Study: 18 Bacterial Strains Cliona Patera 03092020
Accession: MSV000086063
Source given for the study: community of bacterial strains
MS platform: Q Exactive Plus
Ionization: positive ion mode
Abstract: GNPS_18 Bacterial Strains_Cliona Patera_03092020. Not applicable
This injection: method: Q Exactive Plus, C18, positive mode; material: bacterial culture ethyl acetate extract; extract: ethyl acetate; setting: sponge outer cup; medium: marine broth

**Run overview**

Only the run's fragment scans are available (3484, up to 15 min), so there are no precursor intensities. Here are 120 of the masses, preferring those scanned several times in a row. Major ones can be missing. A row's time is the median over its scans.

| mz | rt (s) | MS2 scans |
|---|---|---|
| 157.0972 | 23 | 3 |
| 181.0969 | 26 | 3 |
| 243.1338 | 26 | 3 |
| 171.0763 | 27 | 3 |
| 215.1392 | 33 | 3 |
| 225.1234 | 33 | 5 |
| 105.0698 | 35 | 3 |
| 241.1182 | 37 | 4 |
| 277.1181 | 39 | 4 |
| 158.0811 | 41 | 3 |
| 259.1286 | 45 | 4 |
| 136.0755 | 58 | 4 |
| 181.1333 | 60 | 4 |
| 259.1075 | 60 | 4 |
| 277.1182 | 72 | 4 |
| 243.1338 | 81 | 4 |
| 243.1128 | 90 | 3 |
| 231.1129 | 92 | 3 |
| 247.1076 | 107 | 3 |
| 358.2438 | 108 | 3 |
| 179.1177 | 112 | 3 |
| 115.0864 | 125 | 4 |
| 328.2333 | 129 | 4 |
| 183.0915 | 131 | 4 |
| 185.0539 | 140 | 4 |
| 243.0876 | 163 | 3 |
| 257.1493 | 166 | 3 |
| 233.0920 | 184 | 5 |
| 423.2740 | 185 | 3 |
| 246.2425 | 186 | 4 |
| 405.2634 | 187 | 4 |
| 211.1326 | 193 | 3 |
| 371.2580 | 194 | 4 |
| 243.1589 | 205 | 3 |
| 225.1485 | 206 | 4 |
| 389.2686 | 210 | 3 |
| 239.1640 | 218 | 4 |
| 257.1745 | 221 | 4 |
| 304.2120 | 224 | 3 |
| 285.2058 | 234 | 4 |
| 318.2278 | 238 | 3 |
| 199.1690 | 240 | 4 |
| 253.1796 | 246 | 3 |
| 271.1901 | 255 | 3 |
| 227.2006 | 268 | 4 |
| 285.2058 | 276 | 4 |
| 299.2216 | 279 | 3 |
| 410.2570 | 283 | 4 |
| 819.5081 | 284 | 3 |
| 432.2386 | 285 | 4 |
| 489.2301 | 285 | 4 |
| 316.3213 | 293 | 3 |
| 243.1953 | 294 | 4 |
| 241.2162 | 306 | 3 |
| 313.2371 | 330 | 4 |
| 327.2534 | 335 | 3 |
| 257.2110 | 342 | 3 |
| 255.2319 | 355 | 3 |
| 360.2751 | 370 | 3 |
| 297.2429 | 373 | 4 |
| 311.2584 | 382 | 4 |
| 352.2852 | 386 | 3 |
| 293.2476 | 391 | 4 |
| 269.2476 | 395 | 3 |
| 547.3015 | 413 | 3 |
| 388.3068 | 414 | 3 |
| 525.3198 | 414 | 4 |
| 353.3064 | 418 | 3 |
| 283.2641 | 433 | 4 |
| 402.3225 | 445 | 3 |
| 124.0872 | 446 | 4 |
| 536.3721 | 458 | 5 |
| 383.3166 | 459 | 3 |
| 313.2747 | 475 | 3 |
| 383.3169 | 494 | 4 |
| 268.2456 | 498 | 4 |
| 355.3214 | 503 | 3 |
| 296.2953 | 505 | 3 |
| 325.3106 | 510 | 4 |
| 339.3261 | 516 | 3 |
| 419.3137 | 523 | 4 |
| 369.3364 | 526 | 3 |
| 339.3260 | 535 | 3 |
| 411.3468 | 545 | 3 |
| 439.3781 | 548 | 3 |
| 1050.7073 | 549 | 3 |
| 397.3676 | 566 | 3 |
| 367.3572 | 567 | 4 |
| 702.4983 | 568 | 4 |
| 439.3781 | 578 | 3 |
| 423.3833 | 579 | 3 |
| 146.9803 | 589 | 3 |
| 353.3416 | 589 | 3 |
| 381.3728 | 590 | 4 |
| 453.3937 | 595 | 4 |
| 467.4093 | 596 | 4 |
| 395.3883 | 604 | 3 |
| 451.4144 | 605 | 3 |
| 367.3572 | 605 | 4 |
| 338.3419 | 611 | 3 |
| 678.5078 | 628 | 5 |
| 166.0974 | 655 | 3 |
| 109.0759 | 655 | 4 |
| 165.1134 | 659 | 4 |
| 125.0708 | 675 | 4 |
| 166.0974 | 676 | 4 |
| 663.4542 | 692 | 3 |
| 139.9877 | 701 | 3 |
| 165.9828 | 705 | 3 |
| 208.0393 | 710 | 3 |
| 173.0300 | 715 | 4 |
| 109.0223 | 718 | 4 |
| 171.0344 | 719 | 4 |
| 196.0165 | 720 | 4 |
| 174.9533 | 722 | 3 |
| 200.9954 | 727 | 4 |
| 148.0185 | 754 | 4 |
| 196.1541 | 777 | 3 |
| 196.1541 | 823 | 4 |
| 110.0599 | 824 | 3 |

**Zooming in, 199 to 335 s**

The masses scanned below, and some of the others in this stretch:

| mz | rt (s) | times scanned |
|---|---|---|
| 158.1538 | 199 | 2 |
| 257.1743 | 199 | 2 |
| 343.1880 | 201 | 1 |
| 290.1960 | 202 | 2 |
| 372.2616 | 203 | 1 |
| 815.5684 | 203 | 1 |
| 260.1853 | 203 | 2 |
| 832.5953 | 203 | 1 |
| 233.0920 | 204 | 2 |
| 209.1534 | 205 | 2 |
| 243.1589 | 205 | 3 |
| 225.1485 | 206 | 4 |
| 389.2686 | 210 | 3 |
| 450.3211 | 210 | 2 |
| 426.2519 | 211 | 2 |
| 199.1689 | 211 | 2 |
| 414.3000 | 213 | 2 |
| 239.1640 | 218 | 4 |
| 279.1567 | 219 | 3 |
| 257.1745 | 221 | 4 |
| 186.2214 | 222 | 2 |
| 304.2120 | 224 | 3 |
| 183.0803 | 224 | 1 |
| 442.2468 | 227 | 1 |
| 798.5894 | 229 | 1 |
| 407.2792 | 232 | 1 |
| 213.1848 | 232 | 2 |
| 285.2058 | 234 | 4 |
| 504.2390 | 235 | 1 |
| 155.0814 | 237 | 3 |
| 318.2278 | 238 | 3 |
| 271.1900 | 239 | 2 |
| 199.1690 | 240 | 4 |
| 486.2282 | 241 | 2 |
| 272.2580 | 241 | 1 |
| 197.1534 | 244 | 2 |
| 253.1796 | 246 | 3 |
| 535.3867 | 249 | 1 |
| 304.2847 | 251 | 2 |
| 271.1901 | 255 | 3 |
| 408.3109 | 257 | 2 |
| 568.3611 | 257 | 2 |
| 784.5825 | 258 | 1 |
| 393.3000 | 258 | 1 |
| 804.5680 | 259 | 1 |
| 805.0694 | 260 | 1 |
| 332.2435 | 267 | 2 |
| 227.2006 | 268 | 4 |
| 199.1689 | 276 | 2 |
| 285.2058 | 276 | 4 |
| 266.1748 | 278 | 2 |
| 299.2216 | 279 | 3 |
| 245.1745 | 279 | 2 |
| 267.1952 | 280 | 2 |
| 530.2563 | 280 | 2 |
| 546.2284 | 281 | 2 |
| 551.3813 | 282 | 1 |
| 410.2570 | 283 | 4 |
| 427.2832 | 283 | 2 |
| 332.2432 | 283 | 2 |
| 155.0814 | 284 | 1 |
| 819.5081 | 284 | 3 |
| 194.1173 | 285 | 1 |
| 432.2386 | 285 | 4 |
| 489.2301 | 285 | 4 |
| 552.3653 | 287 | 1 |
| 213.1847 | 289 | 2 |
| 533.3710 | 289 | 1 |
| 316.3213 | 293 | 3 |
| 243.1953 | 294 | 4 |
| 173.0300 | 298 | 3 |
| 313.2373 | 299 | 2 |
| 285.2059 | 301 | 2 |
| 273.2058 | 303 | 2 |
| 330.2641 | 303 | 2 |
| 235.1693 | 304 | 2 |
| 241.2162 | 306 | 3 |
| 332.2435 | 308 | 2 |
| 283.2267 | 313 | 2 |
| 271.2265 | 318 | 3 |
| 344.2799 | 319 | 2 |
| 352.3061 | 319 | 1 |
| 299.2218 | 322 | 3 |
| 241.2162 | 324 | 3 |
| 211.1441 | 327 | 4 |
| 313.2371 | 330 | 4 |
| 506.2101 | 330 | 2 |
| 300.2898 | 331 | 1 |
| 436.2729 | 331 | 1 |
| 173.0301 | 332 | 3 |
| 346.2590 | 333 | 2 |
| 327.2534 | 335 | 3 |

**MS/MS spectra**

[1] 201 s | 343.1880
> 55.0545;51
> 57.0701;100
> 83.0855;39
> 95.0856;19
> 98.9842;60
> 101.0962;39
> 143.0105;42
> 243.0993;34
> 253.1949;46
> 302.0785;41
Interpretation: Tentatively bis(2-butoxyethyl) 2-hydroxyethyl phosphate, CCCCOCCOP(=O)(OCCO)OCCOCCCC or a related isomer (C14H31O7P, [M+H]+). Confidence 0.52.
Chance of each structure for C14H31O7P [M+H]+: bis(2-butoxyethyl) 2-hydroxyethyl phosphate, CCCCOCCOP(=O)(OCCO)OCCOCCCC 0.41; CCCCOCCOCCOP(=O)(O)OCCOCCCC (in silico) 0.06; none of these 0.53
Annotated peaks: 55.0545: C4H7+; 57.0701: C4H9+; 83.0855: C6H11+; 95.0856: C7H11+; 98.9842: H4O4P+; 101.0962: C6H13O+; 143.0105: C2H8O5P+; 243.0993: C8H20O6P+

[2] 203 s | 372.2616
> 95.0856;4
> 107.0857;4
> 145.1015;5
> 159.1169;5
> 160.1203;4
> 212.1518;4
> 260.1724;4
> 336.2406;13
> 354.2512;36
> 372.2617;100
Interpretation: Best ion formula, uncertain: C24H35O3+. The selected precursor is its M+1 isotope peak.

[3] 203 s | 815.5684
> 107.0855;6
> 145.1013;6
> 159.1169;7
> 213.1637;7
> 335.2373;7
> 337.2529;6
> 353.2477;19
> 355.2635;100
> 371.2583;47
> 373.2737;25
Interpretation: Low-mass fragments fit 159.1169 C12H15+, 145.1013 C11H13+, 107.0855 C8H11+.

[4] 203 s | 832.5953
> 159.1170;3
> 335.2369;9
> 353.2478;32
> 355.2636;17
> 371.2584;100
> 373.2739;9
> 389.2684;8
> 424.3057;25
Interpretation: Best ion formula, uncertain: C48H82NO10+. Confidence 0.69.
Annotated peaks: 335.2369: C24H31O+; 353.2478: C24H33O2+; 355.2636: C24H35O2+; 371.2584: C24H35O3+; 373.2739: C24H37O3+; 389.2684: C24H37O4+; 424.3057: C24H42NO5+

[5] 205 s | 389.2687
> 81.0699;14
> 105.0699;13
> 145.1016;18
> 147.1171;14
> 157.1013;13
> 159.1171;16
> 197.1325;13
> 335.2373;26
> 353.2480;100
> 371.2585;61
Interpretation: Composition C24H37O4+; not identified further. Confidence 1.00. Likely class: Steroids and steroid derivatives.
Annotated peaks: 81.0699: C6H9+; 105.0699: C8H9+; 145.1016: C11H13+; 147.1171: C11H15+; 157.1013: C12H13+; 159.1171: C12H15+; 197.1325: C15H17+; 335.2373: C24H31O+; 353.2480: C24H33O2+; 371.2585: C24H35O3+

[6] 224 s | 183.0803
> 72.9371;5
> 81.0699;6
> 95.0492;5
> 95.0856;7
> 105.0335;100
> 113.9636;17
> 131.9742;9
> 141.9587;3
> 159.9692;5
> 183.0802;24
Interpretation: [M+H]+ of C13H10O, probably Benzophenone, O=C(c1ccccc1)c1ccccc1. Confidence 0.73. Likely class: Benzene and substituted derivatives.
Chance of each structure for C13H10O [M+H]+: Benzophenone, O=C(c1ccccc1)c1ccccc1 0.73; C=C1C=CC=C1C(=O)c1ccccc1 (in silico) 0.04; none of these 0.23
Annotated peaks: 95.0492: C6H7O+; 105.0335: C7H5O+ benzoyl; 183.0802: C13H11O+ precursor

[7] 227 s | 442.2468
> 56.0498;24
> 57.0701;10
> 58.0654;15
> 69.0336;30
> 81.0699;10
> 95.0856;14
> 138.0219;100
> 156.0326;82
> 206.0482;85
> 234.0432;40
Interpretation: Candidate ion formulas, none certain: C19H40NO8S+, score 0.23. Low-mass fragments fit 95.0856 C7H11+, 81.0699 C6H9+, 69.0336 C4H5O+, 58.0654 C3H8N+, 57.0701 C4H9+, 56.0498 C3H6N+.

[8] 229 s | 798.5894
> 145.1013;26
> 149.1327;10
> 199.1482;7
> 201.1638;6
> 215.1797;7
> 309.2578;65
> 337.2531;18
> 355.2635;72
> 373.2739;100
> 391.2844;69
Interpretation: Likely 12-Ketolithocholic acid, CC(CCC(=O)O)C1CCC2C3CCC4CC(O)CCC4(C)C3CC(=O)C12C or a close isomer (C24H38O4, [2M+NH4]+). Confidence 0.78. Likely class: Steroids and steroid derivatives. Another ion of the same compound would help confirm this.
Annotated peaks: 145.1013: C11H13+; 149.1327: C11H17+; 199.1482: C15H19+; 201.1638: C15H21+; 215.1797: C16H23+; 309.2578: C23H33+; 337.2531: C24H33O+; 355.2635: C24H35O2+; 373.2739: C24H37O3+; 391.2844: C24H39O4+

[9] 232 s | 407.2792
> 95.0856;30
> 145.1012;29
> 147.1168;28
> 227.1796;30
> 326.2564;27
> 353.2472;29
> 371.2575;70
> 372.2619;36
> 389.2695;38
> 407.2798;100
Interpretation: Likely formula C24H38O5 ([M+H]+, ion C24H39O5+). Confidence 0.86.
Annotated peaks: 95.0856: C7H11+; 145.1012: C11H13+; 147.1168: C11H15+; 227.1796: C17H23+; 353.2472: C24H33O2+; 371.2575: C24H35O3+; 389.2695: C24H37O4+; 407.2798: C24H39O5+ precursor

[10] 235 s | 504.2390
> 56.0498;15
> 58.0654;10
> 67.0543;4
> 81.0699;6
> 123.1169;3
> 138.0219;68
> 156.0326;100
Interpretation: Candidate ion formulas, none certain: C25H39NNaO6S+, score 0.09. Low-mass fragments fit 81.0699 C6H9+, 58.0654 C3H8N+, 56.0498 C3H6N+.

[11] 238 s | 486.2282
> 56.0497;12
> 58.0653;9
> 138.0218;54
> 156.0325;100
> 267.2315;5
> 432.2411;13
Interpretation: Low-mass fragments fit 58.0653 C3H8N+, 56.0497 C3H6N+.

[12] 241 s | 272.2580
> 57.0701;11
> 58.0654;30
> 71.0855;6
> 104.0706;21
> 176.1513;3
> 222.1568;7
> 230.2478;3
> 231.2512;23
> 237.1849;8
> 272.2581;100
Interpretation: Precursor loses C2H2O to 230.2478. Low-mass fragments fit 104.0706 C4H10NO2+, 71.0855 C5H11+, 58.0654 C3H8N+, 57.0701 C4H9+.

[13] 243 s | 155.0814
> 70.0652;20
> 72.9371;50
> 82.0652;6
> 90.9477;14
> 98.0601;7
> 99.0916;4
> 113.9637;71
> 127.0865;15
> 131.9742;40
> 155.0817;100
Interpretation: Composition C7H11N2O2+; not identified further. Much of the strong signal is not assigned to this ion.

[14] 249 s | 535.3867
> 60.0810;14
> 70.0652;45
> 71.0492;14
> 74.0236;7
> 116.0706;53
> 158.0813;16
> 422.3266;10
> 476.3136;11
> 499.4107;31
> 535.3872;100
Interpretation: Precursor loses HCl to 499.4107, C3H9N to 476.3136. Low-mass fragments fit 158.0813 C7H12NO3+, 116.0706 C5H10NO2+, 74.0236 C2H4NO2+, 71.0492 C4H7O+, 70.0652 C4H8N+, 60.0810 C3H10N+.

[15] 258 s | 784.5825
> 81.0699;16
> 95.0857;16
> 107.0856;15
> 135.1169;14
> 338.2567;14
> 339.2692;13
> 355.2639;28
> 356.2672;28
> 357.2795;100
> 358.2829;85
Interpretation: Low-mass fragments fit 135.1169 C10H15+, 107.0856 C8H11+, 95.0857 C7H11+, 81.0699 C6H9+.

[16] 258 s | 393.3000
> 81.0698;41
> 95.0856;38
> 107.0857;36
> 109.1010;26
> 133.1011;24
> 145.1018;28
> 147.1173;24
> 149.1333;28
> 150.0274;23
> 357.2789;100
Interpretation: Tentatively Hyodeoxycholic acid, CC(CCC(=O)O)C1CCC2C3CC(O)C4CC(O)CCC4(C)C3CCC12C or a related isomer (C24H40O4, [M+H]+). Confidence 0.64. Likely class: Steroids and steroid derivatives.
Annotated peaks: 81.0698: C6H9+; 95.0856: C7H11+; 107.0857: C8H11+; 109.1010: C8H13+; 133.1011: C10H13+; 145.1018: C11H13+; 147.1173: C11H15+; 149.1333: C11H17+; 357.2789: C24H37O2+

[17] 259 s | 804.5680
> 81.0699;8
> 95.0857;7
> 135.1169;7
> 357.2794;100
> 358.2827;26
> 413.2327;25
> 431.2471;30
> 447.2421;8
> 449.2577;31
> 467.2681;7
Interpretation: Low-mass fragments fit 135.1169 C10H15+, 95.0857 C7H11+, 81.0699 C6H9+.

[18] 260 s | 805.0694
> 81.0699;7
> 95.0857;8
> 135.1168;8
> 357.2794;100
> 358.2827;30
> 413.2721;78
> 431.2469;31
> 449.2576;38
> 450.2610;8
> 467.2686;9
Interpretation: Low-mass fragments fit 135.1168 C10H15+, 95.0857 C7H11+, 81.0699 C6H9+.

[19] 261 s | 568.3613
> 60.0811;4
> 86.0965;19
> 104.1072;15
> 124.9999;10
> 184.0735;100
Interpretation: Tentatively the lipid PC 19:0;O (C27H54NO9P, [M+H]+). Confidence 0.50.
Annotated peaks: 60.0811: C3H10N+; 86.0965: C5H12N+; 104.1072: C5H14NO+; 124.9999: C2H6O4P+; 184.0735: C5H15NO4P+

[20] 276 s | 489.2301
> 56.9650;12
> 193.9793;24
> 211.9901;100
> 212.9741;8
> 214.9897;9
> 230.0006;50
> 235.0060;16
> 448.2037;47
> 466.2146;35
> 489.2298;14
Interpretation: Candidate ion formulas, none certain: C30H34ClN2O2+, score 0.13.

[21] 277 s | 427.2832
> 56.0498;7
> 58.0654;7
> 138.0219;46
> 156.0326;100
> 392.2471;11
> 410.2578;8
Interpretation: Likely formula C19H39NO6S ([M+NH4]+, ion C19H43N2O6S+). Another ion of the same compound would help confirm this. Confidence 0.82.
Annotated peaks: 56.0498: C3H6N+; 58.0654: C3H8N+; 138.0219: C3H8NO3S+; 156.0326: C3H10NO4S+; 392.2471: C19H38NO5S+; 410.2578: C19H40NO6S+

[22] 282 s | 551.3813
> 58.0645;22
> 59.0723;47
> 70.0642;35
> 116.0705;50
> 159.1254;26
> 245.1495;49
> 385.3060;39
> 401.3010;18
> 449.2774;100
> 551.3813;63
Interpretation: Candidate ion formulas, none certain: C27H56N2O7P+, score 0.47; C29H51N4O6+, score 0.21. Low-mass fragments fit 116.0705 C5H10NO2+, 58.0645 C3H8N+.

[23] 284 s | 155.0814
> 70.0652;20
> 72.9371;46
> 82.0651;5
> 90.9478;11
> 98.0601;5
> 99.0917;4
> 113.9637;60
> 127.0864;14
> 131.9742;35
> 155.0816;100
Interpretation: Composition C7H11N2O2+; not identified further. Much of the strong signal is not assigned to this ion.

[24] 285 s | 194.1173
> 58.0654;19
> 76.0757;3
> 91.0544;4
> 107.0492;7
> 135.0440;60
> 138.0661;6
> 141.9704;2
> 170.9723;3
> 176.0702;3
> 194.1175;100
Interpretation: Tentatively (4-carboxyphenyl)methyl-trimethylazanium, C[N+](C)(C)Cc1ccc(C(=O)O)cc1 or a related isomer (C11H16NO2, [M]+). Confidence 0.52.
Chance of each structure for C11H16NO2 [M]+: (4-carboxyphenyl)methyl-trimethylazanium, C[N+](C)(C)Cc1ccc(C(=O)O)cc1 0.34; (3-carboxyphenyl)methyl-trimethylazanium, C[N+](C)(C)Cc1cccc(C(=O)O)c1 0.06; none of these 0.60
Annotated peaks: 58.0654: C3H8N+; 76.0757: C3H10NO+; 91.0544: C7H7+; 107.0492: C7H7O+; 135.0440: C8H7O2+; 194.1175: C11H16NO2+ precursor

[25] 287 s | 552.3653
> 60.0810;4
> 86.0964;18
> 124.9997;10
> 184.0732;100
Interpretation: Probably PC 19:0, C27H54NO8P, as [M+H]+. Confidence 0.84.
Annotated peaks: 86.0964: C5H12N+; 124.9997: C2H6O4P+; 184.0732: C5H15NO4P+

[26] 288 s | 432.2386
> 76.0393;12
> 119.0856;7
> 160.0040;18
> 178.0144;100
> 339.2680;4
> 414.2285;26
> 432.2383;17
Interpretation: Appears at about the same time as scan 21, and the two masses fit one molecule, C19H39NO6S, as [M+NH4]+ there and [M+Na]+ here. That would make the ion C19H39NNaO6S+.
Annotated peaks: 76.0393: C2H6NO2+; 119.0856: C9H11+; 414.2285: C19H37NNaO5S+; 432.2383: C19H39NNaO6S+ precursor

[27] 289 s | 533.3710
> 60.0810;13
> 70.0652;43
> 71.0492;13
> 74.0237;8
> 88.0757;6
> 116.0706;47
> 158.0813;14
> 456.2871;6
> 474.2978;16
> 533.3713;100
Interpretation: Candidate ion formulas, none certain: C27H54N2O6P+, score 0.14. Precursor loses C3H9N to 474.2978. Low-mass fragments fit 158.0813 C7H12NO3+, 116.0706 C5H10NO2+, 88.0757 C4H10NO+, 74.0237 C2H4NO2+, 71.0492 C4H7O+, 70.0652 C4H8N+, 60.0810 C3H10N+.

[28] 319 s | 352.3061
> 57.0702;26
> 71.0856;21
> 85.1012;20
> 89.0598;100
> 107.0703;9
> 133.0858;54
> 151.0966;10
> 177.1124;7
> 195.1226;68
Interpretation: Tentatively 2-[2-[2-(2-decoxyethoxy)ethoxy]ethoxy]ethanol, CCCCCCCCCCOCCOCCOCCOCCO or a related isomer (C18H38O5, [M+NH4]+). Confidence 0.58. Likely class: Organooxygen compounds.
Annotated peaks: 57.0702: C4H9+; 71.0856: C5H11+; 85.1012: C6H13+; 107.0703: C4H11O3+; 151.0966: C6H15O4+; 195.1226: C8H19O5+

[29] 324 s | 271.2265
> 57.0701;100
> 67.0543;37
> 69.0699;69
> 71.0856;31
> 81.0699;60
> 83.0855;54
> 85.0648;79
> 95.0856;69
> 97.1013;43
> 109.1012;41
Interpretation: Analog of FA 18:2;O; mass difference -26.0157, -C2H2. 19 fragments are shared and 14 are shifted. That gives C16H30O3 ([M+H]+). Likely change: C2H2 fewer. The formula is firmer than the structure.
Annotated peaks: 57.0701: C4H9+; 67.0543: C5H7+; 69.0699: C5H9+; 71.0856: C5H11+; 81.0699: C6H9+; 83.0855: C6H11+; 85.0648: C5H9O+; 95.0856: C7H11+; 97.1013: C7H13+; 109.1012: C8H13+

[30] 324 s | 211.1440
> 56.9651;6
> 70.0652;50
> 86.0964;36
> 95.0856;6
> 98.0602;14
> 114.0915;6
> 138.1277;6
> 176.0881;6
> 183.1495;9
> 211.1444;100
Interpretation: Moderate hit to Cyclo(proline-leucine), CC(C)CC1NC(=O)C2CCCN2C1=O; C11H18N2O2 as [M+H]+. The formula is firmer than the structure.
Annotated peaks: 70.0652: C4H8N+; 86.0964: C5H12N+; 98.0602: C5H8NO+; 114.0915: C6H12NO+; 138.1277: C9H16N+; 183.1495: C10H19N2O+; 211.1444: C11H19N2O2+ precursor

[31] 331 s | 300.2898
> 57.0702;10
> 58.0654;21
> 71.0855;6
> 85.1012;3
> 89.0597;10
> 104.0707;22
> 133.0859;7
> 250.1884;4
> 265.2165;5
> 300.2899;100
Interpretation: Composition C18H38NO2+; not identified further. Confidence 1.00.
Annotated peaks: 57.0702: C4H9+; 58.0654: C3H8N+; 71.0855: C5H11+; 85.1012: C6H13+; 104.0707: C4H10NO2+; 300.2899: C18H38NO2+ precursor

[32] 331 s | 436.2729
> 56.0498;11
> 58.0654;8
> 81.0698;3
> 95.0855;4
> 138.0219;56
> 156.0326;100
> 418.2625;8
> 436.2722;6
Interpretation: Best ion formula, uncertain: C21H42NO6S+. Confidence 0.60.
Annotated peaks: 56.0498: C3H6N+; 58.0654: C3H8N+; 138.0219: C3H8NO3S+; 156.0326: C3H10NO4S+; 418.2625: C21H40NO5S+; 436.2722: C21H42NO6S+ precursor

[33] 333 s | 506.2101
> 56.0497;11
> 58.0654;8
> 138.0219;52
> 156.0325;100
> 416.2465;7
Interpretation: Candidate ion formulas, none certain: C28H32N3O4S+, score 0.14. Low-mass fragments fit 58.0654 C3H8N+, 56.0497 C3H6N+.

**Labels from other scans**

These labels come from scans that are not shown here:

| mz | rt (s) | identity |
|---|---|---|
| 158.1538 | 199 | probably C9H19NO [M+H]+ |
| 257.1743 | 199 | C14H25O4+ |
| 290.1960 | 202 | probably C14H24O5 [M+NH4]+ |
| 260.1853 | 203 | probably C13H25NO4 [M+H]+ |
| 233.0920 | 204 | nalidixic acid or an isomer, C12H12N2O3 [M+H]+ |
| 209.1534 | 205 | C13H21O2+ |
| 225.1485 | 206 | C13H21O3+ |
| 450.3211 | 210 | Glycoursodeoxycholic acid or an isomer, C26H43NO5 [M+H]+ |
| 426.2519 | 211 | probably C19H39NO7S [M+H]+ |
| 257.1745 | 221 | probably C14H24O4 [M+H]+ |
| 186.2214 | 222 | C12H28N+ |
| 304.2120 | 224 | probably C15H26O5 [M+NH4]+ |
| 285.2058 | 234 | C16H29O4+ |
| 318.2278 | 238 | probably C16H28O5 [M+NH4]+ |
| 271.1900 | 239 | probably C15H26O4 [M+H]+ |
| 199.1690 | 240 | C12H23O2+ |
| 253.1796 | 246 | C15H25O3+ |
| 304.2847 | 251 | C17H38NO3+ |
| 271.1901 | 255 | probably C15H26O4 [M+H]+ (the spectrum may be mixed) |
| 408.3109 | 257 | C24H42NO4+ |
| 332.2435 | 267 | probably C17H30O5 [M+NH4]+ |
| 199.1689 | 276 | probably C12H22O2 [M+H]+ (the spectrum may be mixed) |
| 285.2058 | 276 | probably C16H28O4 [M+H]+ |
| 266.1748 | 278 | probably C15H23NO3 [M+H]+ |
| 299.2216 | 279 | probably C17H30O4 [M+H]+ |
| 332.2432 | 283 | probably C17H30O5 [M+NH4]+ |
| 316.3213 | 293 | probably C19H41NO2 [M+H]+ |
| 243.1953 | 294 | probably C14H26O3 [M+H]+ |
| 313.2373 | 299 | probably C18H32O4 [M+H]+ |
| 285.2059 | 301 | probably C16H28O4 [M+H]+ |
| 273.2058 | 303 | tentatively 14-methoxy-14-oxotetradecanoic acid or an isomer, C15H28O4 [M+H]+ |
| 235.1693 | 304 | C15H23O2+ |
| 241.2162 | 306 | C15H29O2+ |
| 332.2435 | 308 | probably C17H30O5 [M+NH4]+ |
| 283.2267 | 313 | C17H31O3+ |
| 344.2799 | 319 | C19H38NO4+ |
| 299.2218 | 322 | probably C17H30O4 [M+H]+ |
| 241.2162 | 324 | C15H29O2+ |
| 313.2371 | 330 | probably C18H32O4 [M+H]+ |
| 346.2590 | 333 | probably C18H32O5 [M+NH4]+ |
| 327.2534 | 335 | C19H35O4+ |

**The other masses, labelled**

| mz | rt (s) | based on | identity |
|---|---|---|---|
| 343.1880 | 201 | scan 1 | tentatively bis(2-butoxyethyl) 2-hydroxyethyl phosphate or an isomer, C14H31O7P [M+H]+, usually a lab contaminant |
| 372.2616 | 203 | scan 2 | perhaps an isotope peak of C24H35O3+ |
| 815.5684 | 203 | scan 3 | unknown |
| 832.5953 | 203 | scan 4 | tentatively C48H82NO10+ |
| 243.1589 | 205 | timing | probably [M+H-NH3]+ of the molecule that gives 260.1853 (C13H25NO4) |
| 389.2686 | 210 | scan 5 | C24H37O4+ |
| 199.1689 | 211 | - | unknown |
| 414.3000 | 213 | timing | probably [M+H-2H2O]+ of the molecule that gives 450.3211 (Glycoursodeoxycholic acid or an isomer) |
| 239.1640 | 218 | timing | probably [M+H-H2O]+ of the molecule that gives 257.1745 (C14H24O4) |
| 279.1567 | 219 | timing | probably [M+Na]+ of the molecule that gives 257.1745 (C14H24O4) |
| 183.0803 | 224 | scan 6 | likely Benzophenone, C13H10O [M+H]+, usually a lab contaminant |
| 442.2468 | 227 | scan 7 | unknown |
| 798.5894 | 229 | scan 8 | likely 12-Ketolithocholic acid or an isomer, C24H38O4 [2M+NH4]+ |
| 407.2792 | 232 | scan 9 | probably C24H38O5 [M+H]+ |
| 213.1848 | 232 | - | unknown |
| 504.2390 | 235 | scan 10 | unknown |
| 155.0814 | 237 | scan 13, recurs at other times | probably C7H11N2O2+ (the spectrum may be mixed) (perhaps background, or a peak's tail) |
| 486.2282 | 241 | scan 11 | unknown |
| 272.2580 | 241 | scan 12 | unknown |
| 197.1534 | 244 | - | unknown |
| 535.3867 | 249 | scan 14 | unknown |
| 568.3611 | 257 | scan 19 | tentatively PC 19:0;O, C27H54NO9P [M+H]+ |
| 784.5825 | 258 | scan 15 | unknown |
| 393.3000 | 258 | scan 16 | tentatively Hyodeoxycholic acid or an isomer, C24H40O4 [M+H]+ |
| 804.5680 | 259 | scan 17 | unknown |
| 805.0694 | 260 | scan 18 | unknown |
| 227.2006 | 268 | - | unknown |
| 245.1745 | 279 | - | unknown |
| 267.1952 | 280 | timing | probably [M+H-H2O]+ of the molecule that gives 285.2058 (C16H28O4) |
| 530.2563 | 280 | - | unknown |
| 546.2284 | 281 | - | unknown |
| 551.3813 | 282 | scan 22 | unknown |
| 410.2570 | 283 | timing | probably [M+H]+ of the molecule that gives 427.2832 (C19H39NO6S) |
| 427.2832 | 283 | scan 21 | probably C19H39NO6S [M+NH4]+ |
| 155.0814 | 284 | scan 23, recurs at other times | probably C7H11N2O2+ (the spectrum may be mixed) (perhaps background, or a peak's tail) |
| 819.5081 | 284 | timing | probably [2M+H]+ of the molecule that gives 427.2832 (C19H39NO6S) |
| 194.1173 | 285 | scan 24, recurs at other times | tentatively (4-carboxyphenyl)methyl-trimethylazanium or an isomer, C11H16NO2 [M]+, usually a lab contaminant (perhaps background, or a peak's tail) |
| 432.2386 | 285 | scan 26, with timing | probably [M+Na]+ of the molecule that gives 427.2832 (C19H39NO6S) |
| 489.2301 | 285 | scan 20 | unknown |
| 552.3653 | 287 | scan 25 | likely PC 19:0, C27H54NO8P [M+H]+ |
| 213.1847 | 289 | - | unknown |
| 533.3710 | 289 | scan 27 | unknown |
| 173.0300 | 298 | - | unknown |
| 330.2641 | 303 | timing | probably [M+NH4]+ of the molecule that gives 313.2373 (C18H32O4) |
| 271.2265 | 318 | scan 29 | probably C16H30O3 [M+H]+ |
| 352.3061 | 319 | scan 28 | tentatively 2-[2-[2-(2-decoxyethoxy)ethoxy]ethoxy]ethanol or an isomer, C18H38O5 [M+NH4]+, usually a lab contaminant |
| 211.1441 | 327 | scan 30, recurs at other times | tentatively Cyclo(proline-leucine) or an isomer, C11H18N2O2 [M+H]+ (perhaps background, or a peak's tail) |
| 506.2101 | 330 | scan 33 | unknown |
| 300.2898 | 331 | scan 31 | C18H38NO2+ |
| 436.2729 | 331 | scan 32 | tentatively C21H42NO6S+ |
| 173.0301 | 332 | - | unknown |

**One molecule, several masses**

- At 203 s, 2 masses probably come from one molecule, C13H25NO4: 260.1853 [M+H]+ and 243.1589 [M+H-NH3]+.
- At 210 s, 2 masses probably come from one molecule, Glycoursodeoxycholic acid or an isomer (C26H43NO5): 450.3211 [M+H]+ and 414.3000 [M+H-2H2O]+.
- At 221 s, 3 masses probably come from one molecule, C14H24O4: 257.1745 [M+H]+, 279.1567 [M+Na]+ and 239.1640 [M+H-H2O]+.
- At 276 s, 2 masses probably come from one molecule, C16H28O4: 285.2058 [M+H]+ and 267.1952 [M+H-H2O]+.
- At 283 s, 4 masses probably come from one molecule, C19H39NO6S: 427.2832 [M+NH4]+, 410.2570 [M+H]+, 432.2386 [M+Na]+ and 819.5081 [2M+H]+.
- At 299 s, 2 masses probably come from one molecule, C18H32O4: 313.2373 [M+H]+ and 330.2641 [M+NH4]+.